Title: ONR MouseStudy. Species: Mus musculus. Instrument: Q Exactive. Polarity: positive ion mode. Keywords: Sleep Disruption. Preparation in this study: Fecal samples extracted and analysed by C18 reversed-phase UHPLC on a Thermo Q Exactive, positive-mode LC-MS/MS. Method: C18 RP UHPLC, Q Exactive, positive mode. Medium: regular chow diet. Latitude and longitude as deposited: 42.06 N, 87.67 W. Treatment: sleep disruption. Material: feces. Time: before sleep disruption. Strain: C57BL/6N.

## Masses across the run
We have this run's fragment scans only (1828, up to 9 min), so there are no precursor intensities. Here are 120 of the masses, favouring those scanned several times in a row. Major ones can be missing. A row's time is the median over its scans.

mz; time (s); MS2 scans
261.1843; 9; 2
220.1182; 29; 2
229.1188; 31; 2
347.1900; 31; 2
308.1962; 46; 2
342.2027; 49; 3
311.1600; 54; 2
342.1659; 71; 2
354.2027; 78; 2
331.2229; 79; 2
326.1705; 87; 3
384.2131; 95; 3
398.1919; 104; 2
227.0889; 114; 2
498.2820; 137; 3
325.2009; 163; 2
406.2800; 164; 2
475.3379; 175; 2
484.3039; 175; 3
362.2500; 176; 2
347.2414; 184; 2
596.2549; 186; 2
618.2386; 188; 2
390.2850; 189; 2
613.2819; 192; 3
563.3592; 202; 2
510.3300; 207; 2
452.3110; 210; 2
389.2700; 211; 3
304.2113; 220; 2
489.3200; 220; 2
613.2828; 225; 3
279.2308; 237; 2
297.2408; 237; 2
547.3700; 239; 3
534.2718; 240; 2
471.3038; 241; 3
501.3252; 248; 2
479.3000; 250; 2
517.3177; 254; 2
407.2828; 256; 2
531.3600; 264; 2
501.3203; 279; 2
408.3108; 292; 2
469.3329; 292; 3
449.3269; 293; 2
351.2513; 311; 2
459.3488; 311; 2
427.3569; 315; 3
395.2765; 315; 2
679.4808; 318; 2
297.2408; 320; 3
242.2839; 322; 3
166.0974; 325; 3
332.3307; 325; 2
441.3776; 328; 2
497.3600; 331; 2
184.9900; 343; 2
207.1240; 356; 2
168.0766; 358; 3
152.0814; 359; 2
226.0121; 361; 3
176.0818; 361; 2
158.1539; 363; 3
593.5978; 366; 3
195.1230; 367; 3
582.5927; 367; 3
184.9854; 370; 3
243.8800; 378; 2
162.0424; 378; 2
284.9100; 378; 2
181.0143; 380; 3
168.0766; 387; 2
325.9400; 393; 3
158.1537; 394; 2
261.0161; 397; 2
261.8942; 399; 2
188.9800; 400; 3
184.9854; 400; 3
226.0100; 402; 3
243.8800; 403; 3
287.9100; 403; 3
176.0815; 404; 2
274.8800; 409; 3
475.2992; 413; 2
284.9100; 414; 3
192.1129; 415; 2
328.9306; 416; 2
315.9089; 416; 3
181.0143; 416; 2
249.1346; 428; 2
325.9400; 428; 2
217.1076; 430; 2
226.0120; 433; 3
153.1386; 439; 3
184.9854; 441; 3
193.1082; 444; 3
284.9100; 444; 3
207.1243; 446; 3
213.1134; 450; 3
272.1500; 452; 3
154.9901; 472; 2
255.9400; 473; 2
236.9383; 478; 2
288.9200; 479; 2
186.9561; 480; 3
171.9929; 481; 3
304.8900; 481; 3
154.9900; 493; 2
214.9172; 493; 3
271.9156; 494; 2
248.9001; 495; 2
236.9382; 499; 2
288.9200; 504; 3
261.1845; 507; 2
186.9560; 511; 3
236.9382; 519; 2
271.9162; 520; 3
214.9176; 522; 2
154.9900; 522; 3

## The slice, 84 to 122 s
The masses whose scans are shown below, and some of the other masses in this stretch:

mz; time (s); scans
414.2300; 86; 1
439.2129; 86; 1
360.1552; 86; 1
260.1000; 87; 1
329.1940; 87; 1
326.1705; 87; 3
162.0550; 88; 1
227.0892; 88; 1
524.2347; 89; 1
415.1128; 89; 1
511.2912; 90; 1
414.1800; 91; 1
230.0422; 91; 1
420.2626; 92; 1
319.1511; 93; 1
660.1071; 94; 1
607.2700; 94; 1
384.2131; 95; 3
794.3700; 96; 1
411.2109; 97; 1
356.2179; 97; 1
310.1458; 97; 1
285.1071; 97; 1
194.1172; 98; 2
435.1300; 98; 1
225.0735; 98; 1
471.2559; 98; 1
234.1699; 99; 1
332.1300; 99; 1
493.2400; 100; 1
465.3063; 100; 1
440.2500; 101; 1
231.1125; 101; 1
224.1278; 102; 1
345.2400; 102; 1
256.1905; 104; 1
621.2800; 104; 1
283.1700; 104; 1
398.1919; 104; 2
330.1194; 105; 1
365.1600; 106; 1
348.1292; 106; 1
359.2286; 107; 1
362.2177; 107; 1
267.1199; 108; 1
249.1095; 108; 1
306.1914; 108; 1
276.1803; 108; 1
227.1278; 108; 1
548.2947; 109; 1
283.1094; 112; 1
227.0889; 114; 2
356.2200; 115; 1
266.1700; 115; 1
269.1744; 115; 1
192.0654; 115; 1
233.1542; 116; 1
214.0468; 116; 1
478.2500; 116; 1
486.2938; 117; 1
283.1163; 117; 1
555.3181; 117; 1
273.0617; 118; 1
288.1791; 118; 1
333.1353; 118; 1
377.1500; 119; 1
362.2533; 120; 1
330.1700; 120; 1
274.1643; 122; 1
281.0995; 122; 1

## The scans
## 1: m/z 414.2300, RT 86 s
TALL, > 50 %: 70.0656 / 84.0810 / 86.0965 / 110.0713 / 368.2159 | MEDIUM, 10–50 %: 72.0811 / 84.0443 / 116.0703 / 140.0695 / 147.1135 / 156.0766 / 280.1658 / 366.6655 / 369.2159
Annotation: Fragments with one fitting formula: 116.0703 C5H10NO2+, 86.0965 C5H12N+, 84.0810 C5H10N+, 84.0443 C4H6NO+, 72.0811 C4H10N+, 70.0656 C4H8N+. Often a marker: 86.0965 (leucine or isoleucine immonium), 84.0810 (lysine or pipecolate immonium), 70.0656 (proline immonium); isomers are possible.

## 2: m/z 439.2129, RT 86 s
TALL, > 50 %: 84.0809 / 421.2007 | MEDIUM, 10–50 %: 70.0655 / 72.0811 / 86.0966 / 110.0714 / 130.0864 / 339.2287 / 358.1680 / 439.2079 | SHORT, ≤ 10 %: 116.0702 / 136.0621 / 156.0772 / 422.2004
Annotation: Losses from the precursor: H2O to 421.2007. Fragments with one fitting formula: 116.0702 C5H10NO2+, 86.0966 C5H12N+, 84.0809 C5H10N+, 72.0811 C4H10N+, 70.0655 C4H8N+. Often a marker: 86.0966 (leucine or isoleucine immonium), 84.0809 (lysine or pipecolate immonium), 70.0655 (proline immonium); isomers are possible.

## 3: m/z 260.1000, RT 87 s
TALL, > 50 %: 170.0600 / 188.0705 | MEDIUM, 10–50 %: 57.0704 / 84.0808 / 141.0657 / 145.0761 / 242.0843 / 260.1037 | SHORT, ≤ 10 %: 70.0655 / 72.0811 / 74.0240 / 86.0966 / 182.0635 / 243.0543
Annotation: Fragments with one fitting formula: 86.0966 C5H12N+, 84.0808 C5H10N+, 74.0240 C2H4NO2+, 72.0811 C4H10N+, 70.0655 C4H8N+, 57.0704 C4H9+. Often a marker: 84.0808 (lysine or pipecolate immonium); isomers are possible.

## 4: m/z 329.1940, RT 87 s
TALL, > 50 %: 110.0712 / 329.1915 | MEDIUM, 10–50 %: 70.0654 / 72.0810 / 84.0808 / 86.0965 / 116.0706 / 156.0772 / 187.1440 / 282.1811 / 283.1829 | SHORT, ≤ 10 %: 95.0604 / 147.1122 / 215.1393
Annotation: Fragments with one fitting formula: 147.1122 C6H15N2O2+, 116.0706 C5H10NO2+, 95.0604 C5H7N2+, 86.0965 C5H12N+, 84.0808 C5H10N+, 72.0810 C4H10N+, 70.0654 C4H8N+. Often a marker: 86.0965 (leucine or isoleucine immonium), 84.0808 (lysine or pipecolate immonium), 70.0654 (proline immonium); isomers are possible.

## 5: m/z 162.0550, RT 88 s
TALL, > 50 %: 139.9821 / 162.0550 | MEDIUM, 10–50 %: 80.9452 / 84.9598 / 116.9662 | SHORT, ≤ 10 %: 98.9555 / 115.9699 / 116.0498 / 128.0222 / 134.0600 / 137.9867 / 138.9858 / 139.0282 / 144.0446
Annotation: Best ion formula, uncertain: C9H8NO2+. May be an in-source fragment. Much of the strong signal is not assigned to this ion.

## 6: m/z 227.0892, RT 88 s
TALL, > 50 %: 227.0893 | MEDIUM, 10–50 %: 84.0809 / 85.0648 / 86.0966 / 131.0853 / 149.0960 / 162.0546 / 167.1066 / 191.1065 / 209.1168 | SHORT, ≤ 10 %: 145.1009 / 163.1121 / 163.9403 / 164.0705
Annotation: Fragments with one fitting formula: 84.0809 C5H10N+. Often a marker: 84.0809 (lysine or pipecolate immonium); isomers are possible.

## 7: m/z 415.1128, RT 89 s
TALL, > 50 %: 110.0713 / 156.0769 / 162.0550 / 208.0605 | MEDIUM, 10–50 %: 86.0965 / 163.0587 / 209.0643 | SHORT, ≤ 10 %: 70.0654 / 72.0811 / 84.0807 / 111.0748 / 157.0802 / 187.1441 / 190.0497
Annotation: Best ion formula, uncertain: C20H19N2O8+. This scan alone may not settle the call.
Fragment ions:
  208.0605 C10H10NO4+
  190.0497 C10H8NO3+
  162.0550 C9H8NO2+
  84.0807 C5H10N+
  72.0811 C4H10N+
  70.0654 C4H8N+

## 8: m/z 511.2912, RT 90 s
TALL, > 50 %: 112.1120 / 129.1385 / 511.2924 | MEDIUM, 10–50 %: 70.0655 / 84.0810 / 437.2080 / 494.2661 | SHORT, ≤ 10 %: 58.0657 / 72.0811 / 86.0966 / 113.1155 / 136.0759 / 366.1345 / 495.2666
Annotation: Best ion formula, uncertain: C28H39N4O5+. Another ion of the same compound would help confirm this.
Fragment ions:
  511.2924 precursor
  494.2661 C28H36N3O5+ (NH3 lost)
  437.2080 C25H29N2O5+ (C3H10N2 lost)
  366.1345 C21H20NO5+
  129.1385 C7H17N2+
  112.1120 C7H14N+
  86.0966 C5H12N+
  84.0810 C5H10N+
  72.0811 C4H10N+
  70.0655 C4H8N+
  58.0657 C3H8N+

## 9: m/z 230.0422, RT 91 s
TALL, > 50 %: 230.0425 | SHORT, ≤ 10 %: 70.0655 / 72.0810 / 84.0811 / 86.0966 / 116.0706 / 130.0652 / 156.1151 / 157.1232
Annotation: Ion formula C10H9NNaO4+; adduct and structure open. Another ion of the same compound would help confirm this.

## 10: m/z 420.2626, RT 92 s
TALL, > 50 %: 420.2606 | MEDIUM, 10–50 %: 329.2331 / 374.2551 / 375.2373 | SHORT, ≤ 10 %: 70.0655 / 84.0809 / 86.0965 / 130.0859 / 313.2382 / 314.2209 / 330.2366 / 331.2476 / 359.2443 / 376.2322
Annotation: Fragments with one fitting formula: 86.0965 C5H12N+, 84.0809 C5H10N+, 70.0655 C4H8N+. Often a marker: 84.0809 (lysine or pipecolate immonium); isomers are possible.

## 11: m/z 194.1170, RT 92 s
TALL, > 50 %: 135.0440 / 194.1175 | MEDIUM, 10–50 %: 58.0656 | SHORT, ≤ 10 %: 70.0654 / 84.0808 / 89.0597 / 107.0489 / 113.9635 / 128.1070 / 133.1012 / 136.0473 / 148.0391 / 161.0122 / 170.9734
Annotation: Ion C11H16NO2+, likely [M+H]+ of C11H15NO2; structure open.
Fragment ions:
  194.1175 precursor
  135.0440 C8H7O2+ (C3H9N lost)
  133.1012 C10H13+ (CH3NO2 lost)
  128.1070 C7H14NO+ (C4H2O lost)
  107.0489 C7H7O+ (C4H9NO lost)
  84.0808 C5H10N+
  70.0654 C4H8N+
  58.0656 C3H8N+

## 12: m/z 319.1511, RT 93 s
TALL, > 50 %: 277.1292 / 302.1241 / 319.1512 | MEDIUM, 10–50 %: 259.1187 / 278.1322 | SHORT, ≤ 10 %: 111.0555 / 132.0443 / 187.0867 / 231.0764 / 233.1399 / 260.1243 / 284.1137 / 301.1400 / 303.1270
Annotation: Best ion formula, uncertain: C14H19N6O3+.
Fragment ions:
  319.1512 precursor
  302.1241 C14H16N5O3+ (NH3 lost)
  284.1137 C14H14N5O2+ (H2O + NH3 lost)
  277.1292 C13H17N4O3+ (CH2N2 lost)
  259.1187 C13H15N4O2+ (CH4N2O lost)
  233.1399 C12H17N4O+ (C2H2N2O2 lost)
  231.0764 C12H11N2O3+ (C2H8N4 lost)

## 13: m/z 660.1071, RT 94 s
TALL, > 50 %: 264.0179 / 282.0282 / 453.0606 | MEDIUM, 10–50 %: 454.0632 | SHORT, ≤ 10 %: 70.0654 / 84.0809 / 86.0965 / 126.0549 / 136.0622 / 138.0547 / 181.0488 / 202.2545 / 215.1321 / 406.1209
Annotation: Fragments with one fitting formula: 86.0965 C5H12N+, 70.0654 C4H8N+.

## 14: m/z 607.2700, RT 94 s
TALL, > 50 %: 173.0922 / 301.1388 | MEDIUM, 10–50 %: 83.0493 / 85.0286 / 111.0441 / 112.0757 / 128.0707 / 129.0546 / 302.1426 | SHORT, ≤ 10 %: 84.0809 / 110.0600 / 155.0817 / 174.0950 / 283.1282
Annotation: Fragments with one fitting formula: 85.0286 C4H5O2+, 84.0809 C5H10N+. Ranked ion formulas (unconfirmed): C26H43N2O14+, score 0.17.

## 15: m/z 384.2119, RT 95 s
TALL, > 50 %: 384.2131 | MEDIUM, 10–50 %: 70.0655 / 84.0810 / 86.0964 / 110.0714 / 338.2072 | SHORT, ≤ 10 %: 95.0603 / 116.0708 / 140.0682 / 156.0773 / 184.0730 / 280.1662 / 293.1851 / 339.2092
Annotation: Ion C18H30N3O6+, likely [M+H]+ of C18H29N3O6; structure open.
Possible structures for C18H29N3O6 [M+H]+ (probability):
  CCCNC(=O)C1OC1C(=O)NC(C(=O)N1CCCC1C(=O)O)C(C)CC 0.19
  none of these 0.81
Fragment ions:
  384.2131 precursor
  338.2072 C17H28N3O4+ (CH2O2 lost)
  293.1851 C16H25N2O3+ (C2H5NO3 lost)
  280.1662 C14H22N3O3+
  156.0773 C6H10N3O2+
  116.0708 C5H10NO2+
  110.0714 C5H8N3+
  95.0603 C5H7N2+
  86.0964 C5H12N+
  84.0810 C5H10N+
  70.0655 C4H8N+

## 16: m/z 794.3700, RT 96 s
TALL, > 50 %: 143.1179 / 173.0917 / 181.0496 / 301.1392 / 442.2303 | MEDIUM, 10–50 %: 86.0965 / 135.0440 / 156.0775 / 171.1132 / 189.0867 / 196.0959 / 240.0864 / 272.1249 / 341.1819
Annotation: Fragments with one fitting formula: 173.0917 C7H13N2O3+, 86.0965 C5H12N+. Often a marker: 86.0965 (leucine or isoleucine immonium); isomers are possible.

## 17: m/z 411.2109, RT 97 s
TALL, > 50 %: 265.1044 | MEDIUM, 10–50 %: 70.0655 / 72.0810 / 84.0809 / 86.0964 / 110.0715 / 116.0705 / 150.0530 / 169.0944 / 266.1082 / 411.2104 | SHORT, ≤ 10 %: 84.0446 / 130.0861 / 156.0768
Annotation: Ion C18H32N2NaO7+, likely [M+Na]+ of C18H32N2O7; structure open. Another ion of the same compound would help confirm this.
Fragment ions:
  411.2104 precursor
  169.0944 C6H14N2NaO2+
  150.0530 C6H9NNaO2+
  130.0861 C6H12NO2+
  116.0705 C5H10NO2+
  86.0964 C5H12N+
  84.0809 C5H10N+
  84.0446 C4H6NO+
  72.0810 C4H10N+
  70.0655 C4H8N+

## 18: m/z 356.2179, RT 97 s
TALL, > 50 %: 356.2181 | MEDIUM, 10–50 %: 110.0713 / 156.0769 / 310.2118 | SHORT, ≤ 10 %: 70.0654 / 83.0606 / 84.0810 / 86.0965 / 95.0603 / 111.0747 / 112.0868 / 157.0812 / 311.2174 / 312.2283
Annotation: Ion C17H30N3O5+, likely [M+H]+ of C17H29N3O5; structure open. Class: Carboxylic acids and derivatives.
Fragment ions:
  356.2181 precursor
  312.2283 C16H30N3O3+ (CO2 lost)
  310.2118 C16H28N3O3+ (CH2O2 lost)
  156.0769 C6H10N3O2+
  112.0868 C5H10N3+
  110.0713 C5H8N3+
  95.0603 C5H7N2+

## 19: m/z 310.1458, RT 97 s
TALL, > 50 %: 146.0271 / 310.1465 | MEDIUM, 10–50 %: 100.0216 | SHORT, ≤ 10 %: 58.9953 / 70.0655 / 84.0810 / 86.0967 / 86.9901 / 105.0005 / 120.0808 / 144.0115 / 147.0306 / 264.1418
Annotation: Ranked ion formulas (unconfirmed): C16H24NO3S+, score 0.89. If right, neutral C16H23NO3S, [M+H]+. Under C16H24NO3S+: assigned ions: 146.0271 C5H8NO2S+, 105.0005 C3H5O2S+, 100.0216 C4H6NS+.

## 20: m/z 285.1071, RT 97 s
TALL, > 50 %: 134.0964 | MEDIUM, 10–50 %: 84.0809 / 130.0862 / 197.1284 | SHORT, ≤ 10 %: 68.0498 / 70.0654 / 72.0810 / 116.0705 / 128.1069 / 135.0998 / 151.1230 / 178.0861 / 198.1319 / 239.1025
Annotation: Ranked ion formulas (unconfirmed): C12H17N2O6+, score 0.86. If right, neutral C12H16N2O6, [M+H]+. Under C12H17N2O6+: assigned product ions: 239.1025 C11H15N2O4+, 197.1284 C10H17N2O2+, 178.0861 C10H12NO2+, 134.0964 C9H12N+, 130.0862 C6H12NO2+, 128.1069 C7H14NO+, 84.0809 C5H10N+.

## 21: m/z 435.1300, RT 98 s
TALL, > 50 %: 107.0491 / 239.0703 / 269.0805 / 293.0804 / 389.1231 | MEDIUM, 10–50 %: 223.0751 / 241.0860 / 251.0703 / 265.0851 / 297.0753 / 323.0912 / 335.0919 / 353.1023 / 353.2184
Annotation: Losses from the precursor: CH2O2 to 389.1231. Ranked ion formulas (unconfirmed): C22H19N4O6+, score 0.15.

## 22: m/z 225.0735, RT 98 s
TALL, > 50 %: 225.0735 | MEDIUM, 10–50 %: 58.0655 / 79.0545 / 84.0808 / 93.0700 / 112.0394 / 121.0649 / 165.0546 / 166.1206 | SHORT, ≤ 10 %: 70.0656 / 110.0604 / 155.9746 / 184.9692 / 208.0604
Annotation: Fragments with one fitting formula: 93.0700 C7H9+, 79.0545 C6H7+, 70.0656 C4H8N+, 58.0655 C3H8N+. Often a marker: 70.0656 (proline immonium); isomers are possible.

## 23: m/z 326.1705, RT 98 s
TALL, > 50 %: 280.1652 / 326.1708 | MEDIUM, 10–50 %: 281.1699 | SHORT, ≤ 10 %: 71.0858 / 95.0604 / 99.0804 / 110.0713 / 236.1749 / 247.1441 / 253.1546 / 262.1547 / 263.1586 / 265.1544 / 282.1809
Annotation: Ion C15H24N3O5+, likely [M+H]+ of C15H23N3O5; structure open. Class: Carboxylic acids and derivatives.
Possible structures for C15H23N3O5 [M+H]+ (probability):
  O=C(O)CCCCCCCC(=O)NC(Cc1cnc[nH]1)C(=O)O (in silico) 0.20
  none of these 0.80
Fragment ions:
  326.1708 precursor
  280.1652 C14H22N3O3+ (CH2O2 lost)
  265.1544 C14H21N2O3+ (CH3NO2 lost)
  262.1547 C14H20N3O2+ (CH2O2 + H2O lost)
  253.1546 C13H21N2O3+ (C2H3NO2 lost)
  110.0713 C5H8N3+

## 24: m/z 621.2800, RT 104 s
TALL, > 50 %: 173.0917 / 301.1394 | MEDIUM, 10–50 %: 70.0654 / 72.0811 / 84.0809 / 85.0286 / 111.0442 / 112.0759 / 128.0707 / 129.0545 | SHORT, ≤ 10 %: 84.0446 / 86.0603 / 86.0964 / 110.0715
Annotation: Fragments with one fitting formula: 173.0917 C7H13N2O3+, 86.0964 C5H12N+, 86.0603 C4H8NO+, 85.0286 C4H5O2+, 84.0809 C5H10N+, 84.0446 C4H6NO+, 72.0811 C4H10N+, 70.0654 C4H8N+. Often a marker: 84.0809 (lysine or pipecolate immonium), 70.0654 (proline immonium); isomers are possible.

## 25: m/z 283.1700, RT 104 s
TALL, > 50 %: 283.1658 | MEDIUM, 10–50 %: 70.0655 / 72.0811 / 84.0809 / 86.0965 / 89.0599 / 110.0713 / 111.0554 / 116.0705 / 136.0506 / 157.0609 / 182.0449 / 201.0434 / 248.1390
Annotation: Fragments with one fitting formula: 89.0599 C4H9O2+, 86.0965 C5H12N+, 84.0809 C5H10N+, 72.0811 C4H10N+, 70.0655 C4H8N+. Often a marker: 89.0599 (polyethylene glycol unit), 86.0965 (leucine or isoleucine immonium), 84.0809 (lysine or pipecolate immonium); isomers are possible.

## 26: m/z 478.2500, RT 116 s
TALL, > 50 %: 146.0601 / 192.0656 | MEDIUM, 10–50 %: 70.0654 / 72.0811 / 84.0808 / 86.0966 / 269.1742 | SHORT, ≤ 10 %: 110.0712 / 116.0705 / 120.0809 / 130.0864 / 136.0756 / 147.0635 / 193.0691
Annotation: Fragments with one fitting formula: 120.0809 C8H10N+, 116.0705 C5H10NO2+, 86.0966 C5H12N+, 84.0808 C5H10N+, 72.0811 C4H10N+, 70.0654 C4H8N+. Often a marker: 86.0966 (leucine or isoleucine immonium), 84.0808 (lysine or pipecolate immonium), 70.0654 (proline immonium); isomers are possible.

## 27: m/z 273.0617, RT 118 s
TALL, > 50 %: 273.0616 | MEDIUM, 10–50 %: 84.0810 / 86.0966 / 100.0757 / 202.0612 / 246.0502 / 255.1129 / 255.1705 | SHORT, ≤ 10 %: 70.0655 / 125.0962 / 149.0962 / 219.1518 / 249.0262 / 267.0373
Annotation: Best ion formula, uncertain: C12H9N4O4+. This scan alone may not settle the call.

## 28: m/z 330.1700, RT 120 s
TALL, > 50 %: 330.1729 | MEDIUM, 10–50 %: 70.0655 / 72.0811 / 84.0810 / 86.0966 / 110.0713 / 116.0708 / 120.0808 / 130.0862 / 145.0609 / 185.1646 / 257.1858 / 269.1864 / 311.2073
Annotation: Fragments with one fitting formula: 120.0808 C8H10N+, 116.0708 C5H10NO2+, 86.0966 C5H12N+, 84.0810 C5H10N+, 72.0811 C4H10N+, 70.0655 C4H8N+. Often a marker: 120.0808 (phenylalanine immonium), 86.0966 (leucine or isoleucine immonium), 84.0810 (lysine or pipecolate immonium); isomers are possible.

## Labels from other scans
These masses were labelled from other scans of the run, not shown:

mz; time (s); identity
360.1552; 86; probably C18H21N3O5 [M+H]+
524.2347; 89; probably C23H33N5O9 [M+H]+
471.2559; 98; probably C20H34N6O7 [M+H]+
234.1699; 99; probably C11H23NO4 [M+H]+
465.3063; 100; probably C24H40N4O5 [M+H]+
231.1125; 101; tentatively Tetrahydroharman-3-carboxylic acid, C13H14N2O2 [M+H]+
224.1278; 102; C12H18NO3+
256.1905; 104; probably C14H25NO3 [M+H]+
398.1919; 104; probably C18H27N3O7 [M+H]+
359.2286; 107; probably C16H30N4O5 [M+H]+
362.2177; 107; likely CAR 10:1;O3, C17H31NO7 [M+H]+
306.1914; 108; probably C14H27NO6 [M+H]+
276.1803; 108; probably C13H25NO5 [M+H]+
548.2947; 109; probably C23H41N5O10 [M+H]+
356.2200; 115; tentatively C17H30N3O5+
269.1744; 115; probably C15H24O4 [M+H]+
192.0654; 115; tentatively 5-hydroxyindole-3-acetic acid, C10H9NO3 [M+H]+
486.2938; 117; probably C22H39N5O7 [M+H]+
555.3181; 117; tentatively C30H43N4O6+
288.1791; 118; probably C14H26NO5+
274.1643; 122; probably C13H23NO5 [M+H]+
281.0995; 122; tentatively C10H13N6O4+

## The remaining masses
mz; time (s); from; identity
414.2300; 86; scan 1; unlabelled
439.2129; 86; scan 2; unlabelled
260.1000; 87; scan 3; unlabelled
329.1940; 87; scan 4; unlabelled
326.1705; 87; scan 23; probably C15H23N3O5 [M+H]+
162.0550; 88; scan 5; tentatively C9H8NO2+ (the spectrum may be mixed)
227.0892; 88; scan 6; unlabelled
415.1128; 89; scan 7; tentatively C20H19N2O8+
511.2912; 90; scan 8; tentatively C28H39N4O5+
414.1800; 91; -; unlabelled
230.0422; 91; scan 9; probably C10H9NNaO4+
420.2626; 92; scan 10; unlabelled
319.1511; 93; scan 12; tentatively C14H19N6O3+
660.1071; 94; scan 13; unlabelled
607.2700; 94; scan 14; unlabelled
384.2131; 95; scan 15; probably C18H29N3O6 [M+H]+
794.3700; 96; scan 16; unlabelled
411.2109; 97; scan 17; probably C18H32N2O7 [M+Na]+
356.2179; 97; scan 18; probably C17H29N3O5 [M+H]+
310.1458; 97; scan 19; unlabelled
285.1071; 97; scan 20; unlabelled
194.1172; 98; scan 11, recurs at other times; probably C11H15NO2 [M+H]+ (perhaps background, or a peak's tail)
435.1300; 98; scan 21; unlabelled
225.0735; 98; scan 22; unlabelled
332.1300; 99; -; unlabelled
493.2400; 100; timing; probably [M+Na]+ of the molecule that gives 471.2559 (C20H34N6O7)
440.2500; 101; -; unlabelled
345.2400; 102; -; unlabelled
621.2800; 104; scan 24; unlabelled
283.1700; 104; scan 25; unlabelled
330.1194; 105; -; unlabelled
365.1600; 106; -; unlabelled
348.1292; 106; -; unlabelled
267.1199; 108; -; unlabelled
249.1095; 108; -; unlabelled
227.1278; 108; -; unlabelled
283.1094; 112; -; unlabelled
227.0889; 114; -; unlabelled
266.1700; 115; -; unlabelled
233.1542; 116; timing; probably [M+H-2H2O]+ of the molecule that gives 269.1744 (C15H24O4)
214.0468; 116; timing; probably [M+Na]+ of the molecule that gives 192.0654 (tentatively 5-hydroxyindole-3-acetic acid)
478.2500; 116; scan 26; unlabelled
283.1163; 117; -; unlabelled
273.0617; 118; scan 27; tentatively C12H9N4O4+
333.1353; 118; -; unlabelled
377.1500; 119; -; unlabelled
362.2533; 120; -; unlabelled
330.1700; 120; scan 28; unlabelled

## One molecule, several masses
- At 98 s, 2 masses probably come from one molecule, C20H34N6O7: 471.2559 [M+H]+ and 493.2400 [M+Na]+.
- At 115 s, 2 masses probably come from one molecule, C15H24O4: 269.1744 [M+H]+ and 233.1542 [M+H-2H2O]+.
- At 115 s, 2 masses probably come from one molecule, tentatively 5-hydroxyindole-3-acetic acid (C10H9NO3): 192.0654 [M+H]+ and 214.0468 [M+Na]+.